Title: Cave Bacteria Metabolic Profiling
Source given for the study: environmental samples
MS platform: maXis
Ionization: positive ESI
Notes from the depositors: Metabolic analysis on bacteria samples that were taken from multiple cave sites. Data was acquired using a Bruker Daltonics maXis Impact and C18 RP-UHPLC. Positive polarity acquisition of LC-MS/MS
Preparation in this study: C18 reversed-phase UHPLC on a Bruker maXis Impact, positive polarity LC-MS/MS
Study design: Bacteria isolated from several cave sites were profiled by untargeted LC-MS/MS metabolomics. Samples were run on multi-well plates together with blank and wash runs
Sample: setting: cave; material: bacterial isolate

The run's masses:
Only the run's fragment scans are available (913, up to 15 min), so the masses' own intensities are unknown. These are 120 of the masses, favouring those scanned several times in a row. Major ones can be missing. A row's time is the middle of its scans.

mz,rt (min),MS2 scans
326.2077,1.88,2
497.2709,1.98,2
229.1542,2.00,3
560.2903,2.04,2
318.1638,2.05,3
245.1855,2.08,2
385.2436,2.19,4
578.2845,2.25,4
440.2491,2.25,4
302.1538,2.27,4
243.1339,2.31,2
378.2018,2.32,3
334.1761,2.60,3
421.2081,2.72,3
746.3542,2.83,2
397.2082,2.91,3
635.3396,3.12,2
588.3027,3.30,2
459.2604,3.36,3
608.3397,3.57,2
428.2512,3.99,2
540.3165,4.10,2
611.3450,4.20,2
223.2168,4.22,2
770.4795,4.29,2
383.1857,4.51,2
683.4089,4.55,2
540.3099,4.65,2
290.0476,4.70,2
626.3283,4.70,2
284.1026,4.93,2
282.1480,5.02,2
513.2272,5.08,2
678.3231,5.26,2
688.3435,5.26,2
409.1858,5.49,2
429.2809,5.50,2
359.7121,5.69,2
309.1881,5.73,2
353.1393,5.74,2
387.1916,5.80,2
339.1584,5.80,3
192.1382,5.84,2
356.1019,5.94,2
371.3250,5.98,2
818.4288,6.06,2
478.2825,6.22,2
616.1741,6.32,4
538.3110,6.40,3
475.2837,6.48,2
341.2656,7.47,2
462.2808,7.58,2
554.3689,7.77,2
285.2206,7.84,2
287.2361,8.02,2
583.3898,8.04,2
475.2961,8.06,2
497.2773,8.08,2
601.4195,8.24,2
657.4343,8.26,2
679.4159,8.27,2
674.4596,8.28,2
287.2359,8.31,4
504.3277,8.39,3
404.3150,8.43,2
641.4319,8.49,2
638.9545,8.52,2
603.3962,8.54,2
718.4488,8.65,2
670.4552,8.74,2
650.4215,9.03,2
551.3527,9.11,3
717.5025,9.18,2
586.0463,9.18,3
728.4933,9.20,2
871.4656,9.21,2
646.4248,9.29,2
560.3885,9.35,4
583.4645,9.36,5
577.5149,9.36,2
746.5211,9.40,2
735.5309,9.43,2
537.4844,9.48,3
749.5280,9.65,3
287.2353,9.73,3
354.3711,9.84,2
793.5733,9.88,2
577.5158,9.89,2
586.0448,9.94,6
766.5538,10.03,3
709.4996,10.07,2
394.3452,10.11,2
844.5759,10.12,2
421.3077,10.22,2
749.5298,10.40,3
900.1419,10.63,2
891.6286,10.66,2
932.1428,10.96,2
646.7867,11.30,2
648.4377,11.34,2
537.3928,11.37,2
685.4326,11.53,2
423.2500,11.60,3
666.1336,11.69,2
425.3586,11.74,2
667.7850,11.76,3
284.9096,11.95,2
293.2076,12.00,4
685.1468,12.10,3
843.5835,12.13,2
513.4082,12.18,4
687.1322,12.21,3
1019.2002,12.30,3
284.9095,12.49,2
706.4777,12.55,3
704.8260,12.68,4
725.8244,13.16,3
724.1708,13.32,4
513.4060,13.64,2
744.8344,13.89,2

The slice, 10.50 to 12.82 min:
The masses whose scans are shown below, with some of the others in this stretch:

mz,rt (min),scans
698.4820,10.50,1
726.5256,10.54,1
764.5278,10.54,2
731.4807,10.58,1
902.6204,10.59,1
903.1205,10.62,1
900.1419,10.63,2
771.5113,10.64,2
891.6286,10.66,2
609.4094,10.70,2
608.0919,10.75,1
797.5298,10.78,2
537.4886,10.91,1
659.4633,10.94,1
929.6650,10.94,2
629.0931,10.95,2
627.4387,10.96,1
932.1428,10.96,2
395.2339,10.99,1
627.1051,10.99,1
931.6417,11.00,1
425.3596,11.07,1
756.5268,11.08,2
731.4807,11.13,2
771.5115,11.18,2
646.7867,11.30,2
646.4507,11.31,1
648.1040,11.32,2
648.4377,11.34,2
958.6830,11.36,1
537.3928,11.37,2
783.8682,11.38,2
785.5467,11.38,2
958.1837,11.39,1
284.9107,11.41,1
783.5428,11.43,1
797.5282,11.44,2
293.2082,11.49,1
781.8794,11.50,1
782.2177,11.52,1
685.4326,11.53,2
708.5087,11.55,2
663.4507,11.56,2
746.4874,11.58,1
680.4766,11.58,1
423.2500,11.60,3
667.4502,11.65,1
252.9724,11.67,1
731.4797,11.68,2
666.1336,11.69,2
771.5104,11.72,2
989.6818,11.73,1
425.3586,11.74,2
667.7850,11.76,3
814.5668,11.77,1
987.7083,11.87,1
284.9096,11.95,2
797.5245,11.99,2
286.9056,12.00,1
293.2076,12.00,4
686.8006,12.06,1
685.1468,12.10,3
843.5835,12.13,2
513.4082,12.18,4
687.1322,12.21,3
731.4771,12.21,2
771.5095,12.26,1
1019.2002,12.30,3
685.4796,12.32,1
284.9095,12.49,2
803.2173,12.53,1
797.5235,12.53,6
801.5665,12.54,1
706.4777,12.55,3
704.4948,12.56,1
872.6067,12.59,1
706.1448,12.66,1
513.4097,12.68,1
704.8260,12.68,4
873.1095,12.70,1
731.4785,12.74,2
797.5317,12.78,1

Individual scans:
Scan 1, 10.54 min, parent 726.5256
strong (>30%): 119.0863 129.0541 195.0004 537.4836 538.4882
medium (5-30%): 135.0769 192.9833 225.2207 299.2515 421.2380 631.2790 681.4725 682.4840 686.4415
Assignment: Level 3: PG 31:0 | C37H73O10P | [M+NH4]+. Only the total of carbons and double bonds is known.
Peak assignments: 681.4725 C35H70O10P+ (C2H7N lost); 225.2207 C15H29O+; 129.0541 C6H9O3+; 119.0863 C9H11+

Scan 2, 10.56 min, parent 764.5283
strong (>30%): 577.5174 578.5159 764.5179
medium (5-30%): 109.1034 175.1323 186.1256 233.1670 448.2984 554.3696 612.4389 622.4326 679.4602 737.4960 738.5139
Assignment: No annotation.

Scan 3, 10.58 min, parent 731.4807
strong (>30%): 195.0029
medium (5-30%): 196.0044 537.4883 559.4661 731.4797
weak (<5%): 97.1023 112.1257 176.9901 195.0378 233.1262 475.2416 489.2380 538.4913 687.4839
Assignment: The ion is C37H73NaO10P+. Confidence 0.99. Class: Glycerophospholipids.
Peak assignments: 731.4797 precursor; 195.0029 C3H9NaO6P+; 97.1023 C7H13+

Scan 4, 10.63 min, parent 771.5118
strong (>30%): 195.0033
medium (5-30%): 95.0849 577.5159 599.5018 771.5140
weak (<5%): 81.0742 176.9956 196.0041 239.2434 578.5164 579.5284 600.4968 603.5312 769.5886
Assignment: Likely formula C40H77O10P ([M+Na]+, ion C40H77NaO10P+). Confidence 0.85.

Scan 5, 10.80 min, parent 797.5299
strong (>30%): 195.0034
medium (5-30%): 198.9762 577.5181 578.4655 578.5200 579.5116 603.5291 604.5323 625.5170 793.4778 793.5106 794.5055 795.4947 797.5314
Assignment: Likely formula C42H79O10P ([M+Na]+, ion C42H79NaO10P+). Confidence 0.81.
Peak assignments: 797.5314 precursor; 198.9762 C5H5NaO5P+

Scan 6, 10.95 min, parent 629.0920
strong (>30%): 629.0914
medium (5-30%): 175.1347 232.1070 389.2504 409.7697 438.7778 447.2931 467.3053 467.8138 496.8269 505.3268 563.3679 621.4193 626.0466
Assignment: Unknown.

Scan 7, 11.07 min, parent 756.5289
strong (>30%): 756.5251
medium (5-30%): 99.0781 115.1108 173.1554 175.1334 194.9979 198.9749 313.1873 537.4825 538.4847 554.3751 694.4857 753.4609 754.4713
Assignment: Unassigned.

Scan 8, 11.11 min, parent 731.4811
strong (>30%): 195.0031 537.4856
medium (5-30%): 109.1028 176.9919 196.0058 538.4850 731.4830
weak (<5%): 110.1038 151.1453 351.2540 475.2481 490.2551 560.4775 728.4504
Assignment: Tentative composition C37H73NaO10P+.
Peak assignments: 731.4830 precursor; 176.9919 C3H7NaO5P+; 109.1028 C8H13+

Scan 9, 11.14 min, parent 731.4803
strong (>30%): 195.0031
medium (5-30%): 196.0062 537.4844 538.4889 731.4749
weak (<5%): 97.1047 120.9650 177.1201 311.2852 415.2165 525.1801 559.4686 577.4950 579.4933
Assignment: Tentative composition C37H73NaO10P+.

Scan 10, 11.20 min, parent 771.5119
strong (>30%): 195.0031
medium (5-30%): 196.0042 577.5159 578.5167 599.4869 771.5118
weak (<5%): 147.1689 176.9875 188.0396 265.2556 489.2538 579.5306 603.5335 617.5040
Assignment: Likely formula C40H77O10P ([M+Na]+, ion C40H77NaO10P+). Confidence 0.90.

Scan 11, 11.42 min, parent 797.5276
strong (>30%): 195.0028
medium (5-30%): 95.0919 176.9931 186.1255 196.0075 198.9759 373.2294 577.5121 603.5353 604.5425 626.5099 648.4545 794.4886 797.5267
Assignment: Tentative composition C42H79NaO10P+.
Peak assignments: 797.5267 precursor; 198.9759 C5H5NaO5P+; 195.0028 C3H9NaO6P+

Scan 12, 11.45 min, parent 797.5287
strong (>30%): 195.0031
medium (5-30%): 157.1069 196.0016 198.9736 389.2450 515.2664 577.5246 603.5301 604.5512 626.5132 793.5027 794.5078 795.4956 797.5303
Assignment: Likely formula C42H79O10P ([M+Na]+, ion C42H79NaO10P+). Confidence 0.81.
Peak assignments: 797.5303 precursor; 577.5246 C37H69O4+

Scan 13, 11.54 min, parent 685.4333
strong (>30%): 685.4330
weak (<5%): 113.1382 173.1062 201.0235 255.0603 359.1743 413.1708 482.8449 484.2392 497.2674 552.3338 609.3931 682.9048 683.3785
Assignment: The ion is C42H63NaO4P+. Another ion of the same compound would help confirm this.

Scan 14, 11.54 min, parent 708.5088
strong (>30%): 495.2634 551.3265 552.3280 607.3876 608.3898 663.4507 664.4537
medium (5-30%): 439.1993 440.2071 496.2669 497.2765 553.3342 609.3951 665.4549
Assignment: Mass differences fit C2H7N to 663.4507. Formula candidates: C40H70NO9+, score 0.09.

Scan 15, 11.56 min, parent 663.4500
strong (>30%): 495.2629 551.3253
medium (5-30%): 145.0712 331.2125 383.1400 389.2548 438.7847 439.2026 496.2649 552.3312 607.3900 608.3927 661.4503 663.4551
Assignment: Formula C42H63O4P, ion [M+H]+. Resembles Tris(2,4-di-tert-butylphenyl)phosphate (CC(C)(C)c1ccc(OP(=O)(Oc2ccc(C(C)(C)C)cc2C(C)(C)C)Oc2ccc(C(C)(C)C)cc2C(C)(C)C)c(C(C)(C)C)c1) but not peak for peak; possibly an isomer.
Peak assignments: 607.3900 C38H56O4P+ (C4H8 lost); 551.3253 C34H48O4P+; 495.2629 C30H40O4P+; 439.2026 C26H32O4P+; 383.1400 C22H24O4P+

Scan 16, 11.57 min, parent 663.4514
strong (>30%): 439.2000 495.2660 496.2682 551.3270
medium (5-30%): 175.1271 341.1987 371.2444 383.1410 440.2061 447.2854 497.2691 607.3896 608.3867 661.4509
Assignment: Likely formula C42H63O4P ([M+H]+, ion C42H64O4P+). Confidence 0.76.
Peak assignments: 607.3896 C38H56O4P+ (C4H8 lost); 551.3270 C34H48O4P+; 495.2660 C30H40O4P+; 439.2000 C26H32O4P+; 383.1410 C22H24O4P+
Possible structures for C42H63O4P [M+H]+ (probability): 0.21 Tris(2,4-di-tert-butylphenyl)phosphate, CC(C)(C)c1ccc(OP(=O)(Oc2ccc(C(C)(C)C)cc2C(C)(C)C)Oc2ccc(C(C)(C)C)cc2C(C)(C)C)c(C(C)(C)C)c1; 0.03 tris(2,5-ditert-butylphenyl) phosphate, CC(C)(C)c1ccc(C(C)(C)C)c(OP(=O)(Oc2cc(C(C)(C)C)ccc2C(C)(C)C)Oc2cc(C(C)(C)C)ccc2C(C)(C)C)c1; 0.03 tris(2,6-ditert-butylphenyl) phosphate, CC(C)(C)c1cccc(C(C)(C)C)c1OP(=O)(Oc1c(C(C)(C)C)cccc1C(C)(C)C)Oc1c(C(C)(C)C)cccc1C(C)(C)C; 0.73 none of these

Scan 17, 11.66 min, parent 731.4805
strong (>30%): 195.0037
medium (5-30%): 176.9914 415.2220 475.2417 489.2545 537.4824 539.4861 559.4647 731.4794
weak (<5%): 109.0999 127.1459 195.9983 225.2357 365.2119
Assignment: Tentative composition C37H73NaO10P+.
Peak assignments: 489.2545 C22H43NaO8P+; 475.2417 C21H41NaO8P+; 415.2220 C19H37NaO6P+; 176.9914 C3H7NaO5P+

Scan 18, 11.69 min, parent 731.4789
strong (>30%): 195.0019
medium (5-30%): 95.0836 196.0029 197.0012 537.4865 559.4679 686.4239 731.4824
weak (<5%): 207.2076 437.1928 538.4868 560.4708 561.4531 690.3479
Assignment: Tentative composition C37H73NaO10P+.

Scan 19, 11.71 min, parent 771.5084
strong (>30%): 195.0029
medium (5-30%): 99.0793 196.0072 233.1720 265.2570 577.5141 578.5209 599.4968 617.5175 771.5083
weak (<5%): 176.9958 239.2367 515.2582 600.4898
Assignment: Tentative composition C40H77NaO10P+. Confidence 0.62.
Peak assignments: 771.5083 precursor; 239.2367 C16H31O+; 195.0029 C3H9NaO6P+; 99.0793 C6H11O+

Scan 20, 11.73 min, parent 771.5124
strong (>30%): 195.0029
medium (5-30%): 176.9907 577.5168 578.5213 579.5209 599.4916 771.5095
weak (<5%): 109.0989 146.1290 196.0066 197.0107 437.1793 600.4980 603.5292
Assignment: Likely formula C40H77O10P ([M+Na]+, ion C40H77NaO10P+). Confidence 0.84.
Peak assignments: 771.5095 precursor; 195.0029 C3H9NaO6P+

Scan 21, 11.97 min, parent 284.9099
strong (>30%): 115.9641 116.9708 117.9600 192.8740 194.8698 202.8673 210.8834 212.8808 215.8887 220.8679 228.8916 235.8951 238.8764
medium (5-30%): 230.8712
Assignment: Reads as inorganic or metal-containing ion. Confidence 0.80.

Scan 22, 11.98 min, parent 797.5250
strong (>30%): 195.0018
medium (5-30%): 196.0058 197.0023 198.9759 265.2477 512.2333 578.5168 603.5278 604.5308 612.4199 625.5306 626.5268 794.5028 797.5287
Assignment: Tentative composition C42H79NaO10P+.
Peak assignments: 797.5287 precursor; 265.2477 C16H34NaO+; 198.9759 C5H5NaO5P+; 197.0023 C8H6O4P+

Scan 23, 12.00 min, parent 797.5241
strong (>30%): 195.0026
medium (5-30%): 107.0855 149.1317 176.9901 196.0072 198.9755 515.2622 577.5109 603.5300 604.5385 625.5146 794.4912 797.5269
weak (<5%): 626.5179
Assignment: Tentative composition C42H79NaO10P+.
Peak assignments: 797.5269 precursor; 198.9755 C5H5NaO5P+; 195.0026 C3H9NaO6P+; 107.0855 C8H11+

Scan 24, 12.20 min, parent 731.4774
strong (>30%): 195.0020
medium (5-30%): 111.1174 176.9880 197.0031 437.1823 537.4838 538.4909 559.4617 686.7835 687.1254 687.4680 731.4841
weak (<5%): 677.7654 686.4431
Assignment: Tentative composition C37H73NaO10P+.
Peak assignments: 731.4841 precursor; 195.0020 C3H9NaO6P+; 111.1174 C8H15+

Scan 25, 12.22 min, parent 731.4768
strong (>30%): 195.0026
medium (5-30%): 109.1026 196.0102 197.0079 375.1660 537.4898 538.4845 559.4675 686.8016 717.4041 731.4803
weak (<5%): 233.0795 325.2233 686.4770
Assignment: Tentative composition C37H73NaO10P+. Confidence 0.57.
Peak assignments: 731.4803 precursor; 195.0026 C3H9NaO6P+; 109.1026 C8H13+

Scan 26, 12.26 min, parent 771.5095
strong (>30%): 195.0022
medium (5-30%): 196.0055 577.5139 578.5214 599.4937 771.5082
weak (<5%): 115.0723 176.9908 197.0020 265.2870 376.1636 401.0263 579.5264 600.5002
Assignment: Likely formula C40H77O10P ([M+Na]+, ion C40H77NaO10P+). Confidence 0.85.
Peak assignments: 771.5082 precursor; 195.0022 C3H9NaO6P+

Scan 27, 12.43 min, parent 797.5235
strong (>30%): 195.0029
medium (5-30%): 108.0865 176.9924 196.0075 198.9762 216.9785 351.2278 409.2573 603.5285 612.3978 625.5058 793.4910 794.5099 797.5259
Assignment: Tentative composition C42H79NaO10P+.
Peak assignments: 198.9762 C5H5NaO5P+; 195.0029 C3H9NaO6P+; 176.9924 C3H7NaO5P+

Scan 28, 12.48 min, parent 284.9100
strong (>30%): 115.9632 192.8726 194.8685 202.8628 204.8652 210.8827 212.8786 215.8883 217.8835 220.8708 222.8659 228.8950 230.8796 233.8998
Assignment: Reads as inorganic or metal-containing ion. Confidence 0.80.

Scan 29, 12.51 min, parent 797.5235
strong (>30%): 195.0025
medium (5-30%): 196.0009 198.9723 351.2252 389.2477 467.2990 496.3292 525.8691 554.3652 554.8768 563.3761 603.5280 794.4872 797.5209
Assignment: Tentative composition C42H79NaO10P+.
Peak assignments: 195.0025 C3H9NaO6P+

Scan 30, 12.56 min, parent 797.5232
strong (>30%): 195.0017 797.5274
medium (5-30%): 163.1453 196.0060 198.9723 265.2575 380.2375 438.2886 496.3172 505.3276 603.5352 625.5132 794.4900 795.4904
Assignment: Tentative composition C42H79NaO10P+.

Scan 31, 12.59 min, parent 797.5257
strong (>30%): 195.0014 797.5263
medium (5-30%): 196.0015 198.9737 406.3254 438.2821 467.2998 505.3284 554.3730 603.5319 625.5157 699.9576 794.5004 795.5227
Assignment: Tentative composition C42H79NaO10P+.

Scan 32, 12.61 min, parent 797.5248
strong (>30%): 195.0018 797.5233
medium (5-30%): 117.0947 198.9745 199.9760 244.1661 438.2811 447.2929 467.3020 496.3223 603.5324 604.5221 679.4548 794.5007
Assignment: Tentative composition C42H79NaO10P+.

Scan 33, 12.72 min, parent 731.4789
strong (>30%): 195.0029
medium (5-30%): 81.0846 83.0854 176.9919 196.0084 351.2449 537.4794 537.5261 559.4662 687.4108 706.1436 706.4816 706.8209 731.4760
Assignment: By mass alone: 83.0854 C6H11+. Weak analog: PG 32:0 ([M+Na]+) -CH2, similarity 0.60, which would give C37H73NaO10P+.

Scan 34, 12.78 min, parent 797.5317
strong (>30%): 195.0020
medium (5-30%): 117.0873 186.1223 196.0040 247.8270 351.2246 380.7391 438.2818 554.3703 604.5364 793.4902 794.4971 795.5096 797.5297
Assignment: Tentative composition C42H79NaO10P+.
Peak assignments: 797.5297 precursor; 195.0020 C3H9NaO6P+

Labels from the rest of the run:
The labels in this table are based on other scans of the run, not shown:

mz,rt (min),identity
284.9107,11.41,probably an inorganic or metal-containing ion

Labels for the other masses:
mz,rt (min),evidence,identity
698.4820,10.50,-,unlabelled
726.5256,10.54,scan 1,"PG 31:0 or its isomer BMP, C37H73O10P [M+NH4]+"
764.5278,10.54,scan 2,unlabelled
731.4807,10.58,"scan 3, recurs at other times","C37H73NaO10P+ (perhaps background, or a peak's tail)"
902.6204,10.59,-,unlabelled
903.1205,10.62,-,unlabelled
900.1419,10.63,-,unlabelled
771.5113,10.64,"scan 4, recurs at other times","probably C40H77O10P [M+Na]+ (perhaps background, or a peak's tail)"
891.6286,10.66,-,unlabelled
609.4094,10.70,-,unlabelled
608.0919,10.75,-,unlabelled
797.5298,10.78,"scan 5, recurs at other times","probably C42H79O10P [M+Na]+ (perhaps background, or a peak's tail)"
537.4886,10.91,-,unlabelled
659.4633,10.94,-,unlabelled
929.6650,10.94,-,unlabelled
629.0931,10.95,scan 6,unlabelled
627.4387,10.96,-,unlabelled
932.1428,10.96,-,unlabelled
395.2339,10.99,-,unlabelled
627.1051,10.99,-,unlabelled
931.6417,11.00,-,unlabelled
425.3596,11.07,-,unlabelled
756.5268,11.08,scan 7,unlabelled
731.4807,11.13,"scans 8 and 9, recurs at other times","tentatively C37H73NaO10P+ (perhaps background, or a peak's tail)"
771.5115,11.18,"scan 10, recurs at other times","probably C40H77O10P [M+Na]+ (perhaps background, or a peak's tail)"
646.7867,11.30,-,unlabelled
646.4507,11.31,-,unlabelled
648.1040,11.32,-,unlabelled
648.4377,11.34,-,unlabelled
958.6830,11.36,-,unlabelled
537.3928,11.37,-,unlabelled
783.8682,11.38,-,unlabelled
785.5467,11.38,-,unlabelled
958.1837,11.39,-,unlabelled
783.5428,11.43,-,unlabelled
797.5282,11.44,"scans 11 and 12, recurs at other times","probably C42H79O10P [M+Na]+ (perhaps background, or a peak's tail)"
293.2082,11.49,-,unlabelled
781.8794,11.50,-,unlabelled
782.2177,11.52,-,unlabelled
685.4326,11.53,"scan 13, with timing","probably [M+Na]+ of the molecule that gives 663.4507 (tentatively Tris(2,4-di-tert-butylphenyl)phosphate or an isomer), usually a lab contaminant"
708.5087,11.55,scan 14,unlabelled
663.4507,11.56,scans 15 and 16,"tentatively Tris(2,4-di-tert-butylphenyl)phosphate or an isomer, C42H63O4P [M+H]+, usually a lab contaminant"
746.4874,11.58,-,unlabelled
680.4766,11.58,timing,"probably [M+NH4]+ of the molecule that gives 663.4507 (tentatively Tris(2,4-di-tert-butylphenyl)phosphate or an isomer), usually a lab contaminant"
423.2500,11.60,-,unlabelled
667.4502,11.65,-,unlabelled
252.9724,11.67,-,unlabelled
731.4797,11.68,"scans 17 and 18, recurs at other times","tentatively C37H73NaO10P+ (perhaps background, or a peak's tail)"
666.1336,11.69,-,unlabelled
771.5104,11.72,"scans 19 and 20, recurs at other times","probably C40H77O10P [M+Na]+ (perhaps background, or a peak's tail)"
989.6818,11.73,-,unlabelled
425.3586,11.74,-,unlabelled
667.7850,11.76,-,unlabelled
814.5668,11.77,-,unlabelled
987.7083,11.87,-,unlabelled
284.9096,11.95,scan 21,probably an inorganic or metal-containing ion
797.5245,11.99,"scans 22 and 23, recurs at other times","tentatively C42H79NaO10P+ (perhaps background, or a peak's tail)"
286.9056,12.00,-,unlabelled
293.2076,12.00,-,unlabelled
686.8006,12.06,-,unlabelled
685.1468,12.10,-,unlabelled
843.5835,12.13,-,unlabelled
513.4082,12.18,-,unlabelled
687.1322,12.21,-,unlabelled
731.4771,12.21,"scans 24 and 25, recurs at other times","tentatively C37H73NaO10P+ (perhaps background, or a peak's tail)"
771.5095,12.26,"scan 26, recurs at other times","probably C40H77O10P [M+Na]+ (perhaps background, or a peak's tail)"
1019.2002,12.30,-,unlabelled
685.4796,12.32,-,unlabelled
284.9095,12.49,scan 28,probably an inorganic or metal-containing ion
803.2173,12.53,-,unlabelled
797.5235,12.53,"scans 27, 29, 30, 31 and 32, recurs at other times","tentatively C42H79NaO10P+ (perhaps background, or a peak's tail)"
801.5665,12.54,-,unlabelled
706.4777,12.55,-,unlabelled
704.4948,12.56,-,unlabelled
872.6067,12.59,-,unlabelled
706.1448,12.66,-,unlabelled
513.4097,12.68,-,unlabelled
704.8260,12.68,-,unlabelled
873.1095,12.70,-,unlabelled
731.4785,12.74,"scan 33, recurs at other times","unlabelled (perhaps background, or a peak's tail)"
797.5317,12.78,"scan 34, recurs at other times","tentatively C42H79NaO10P+ (perhaps background, or a peak's tail)"

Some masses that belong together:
- At 11.56 min, 3 masses probably come from one molecule, tentatively Tris(2,4-di-tert-butylphenyl)phosphate or an isomer (C42H63O4P), usually a lab contaminant: 663.4507 [M+H]+, 685.4326 [M+Na]+ and 680.4766 [M+NH4]+.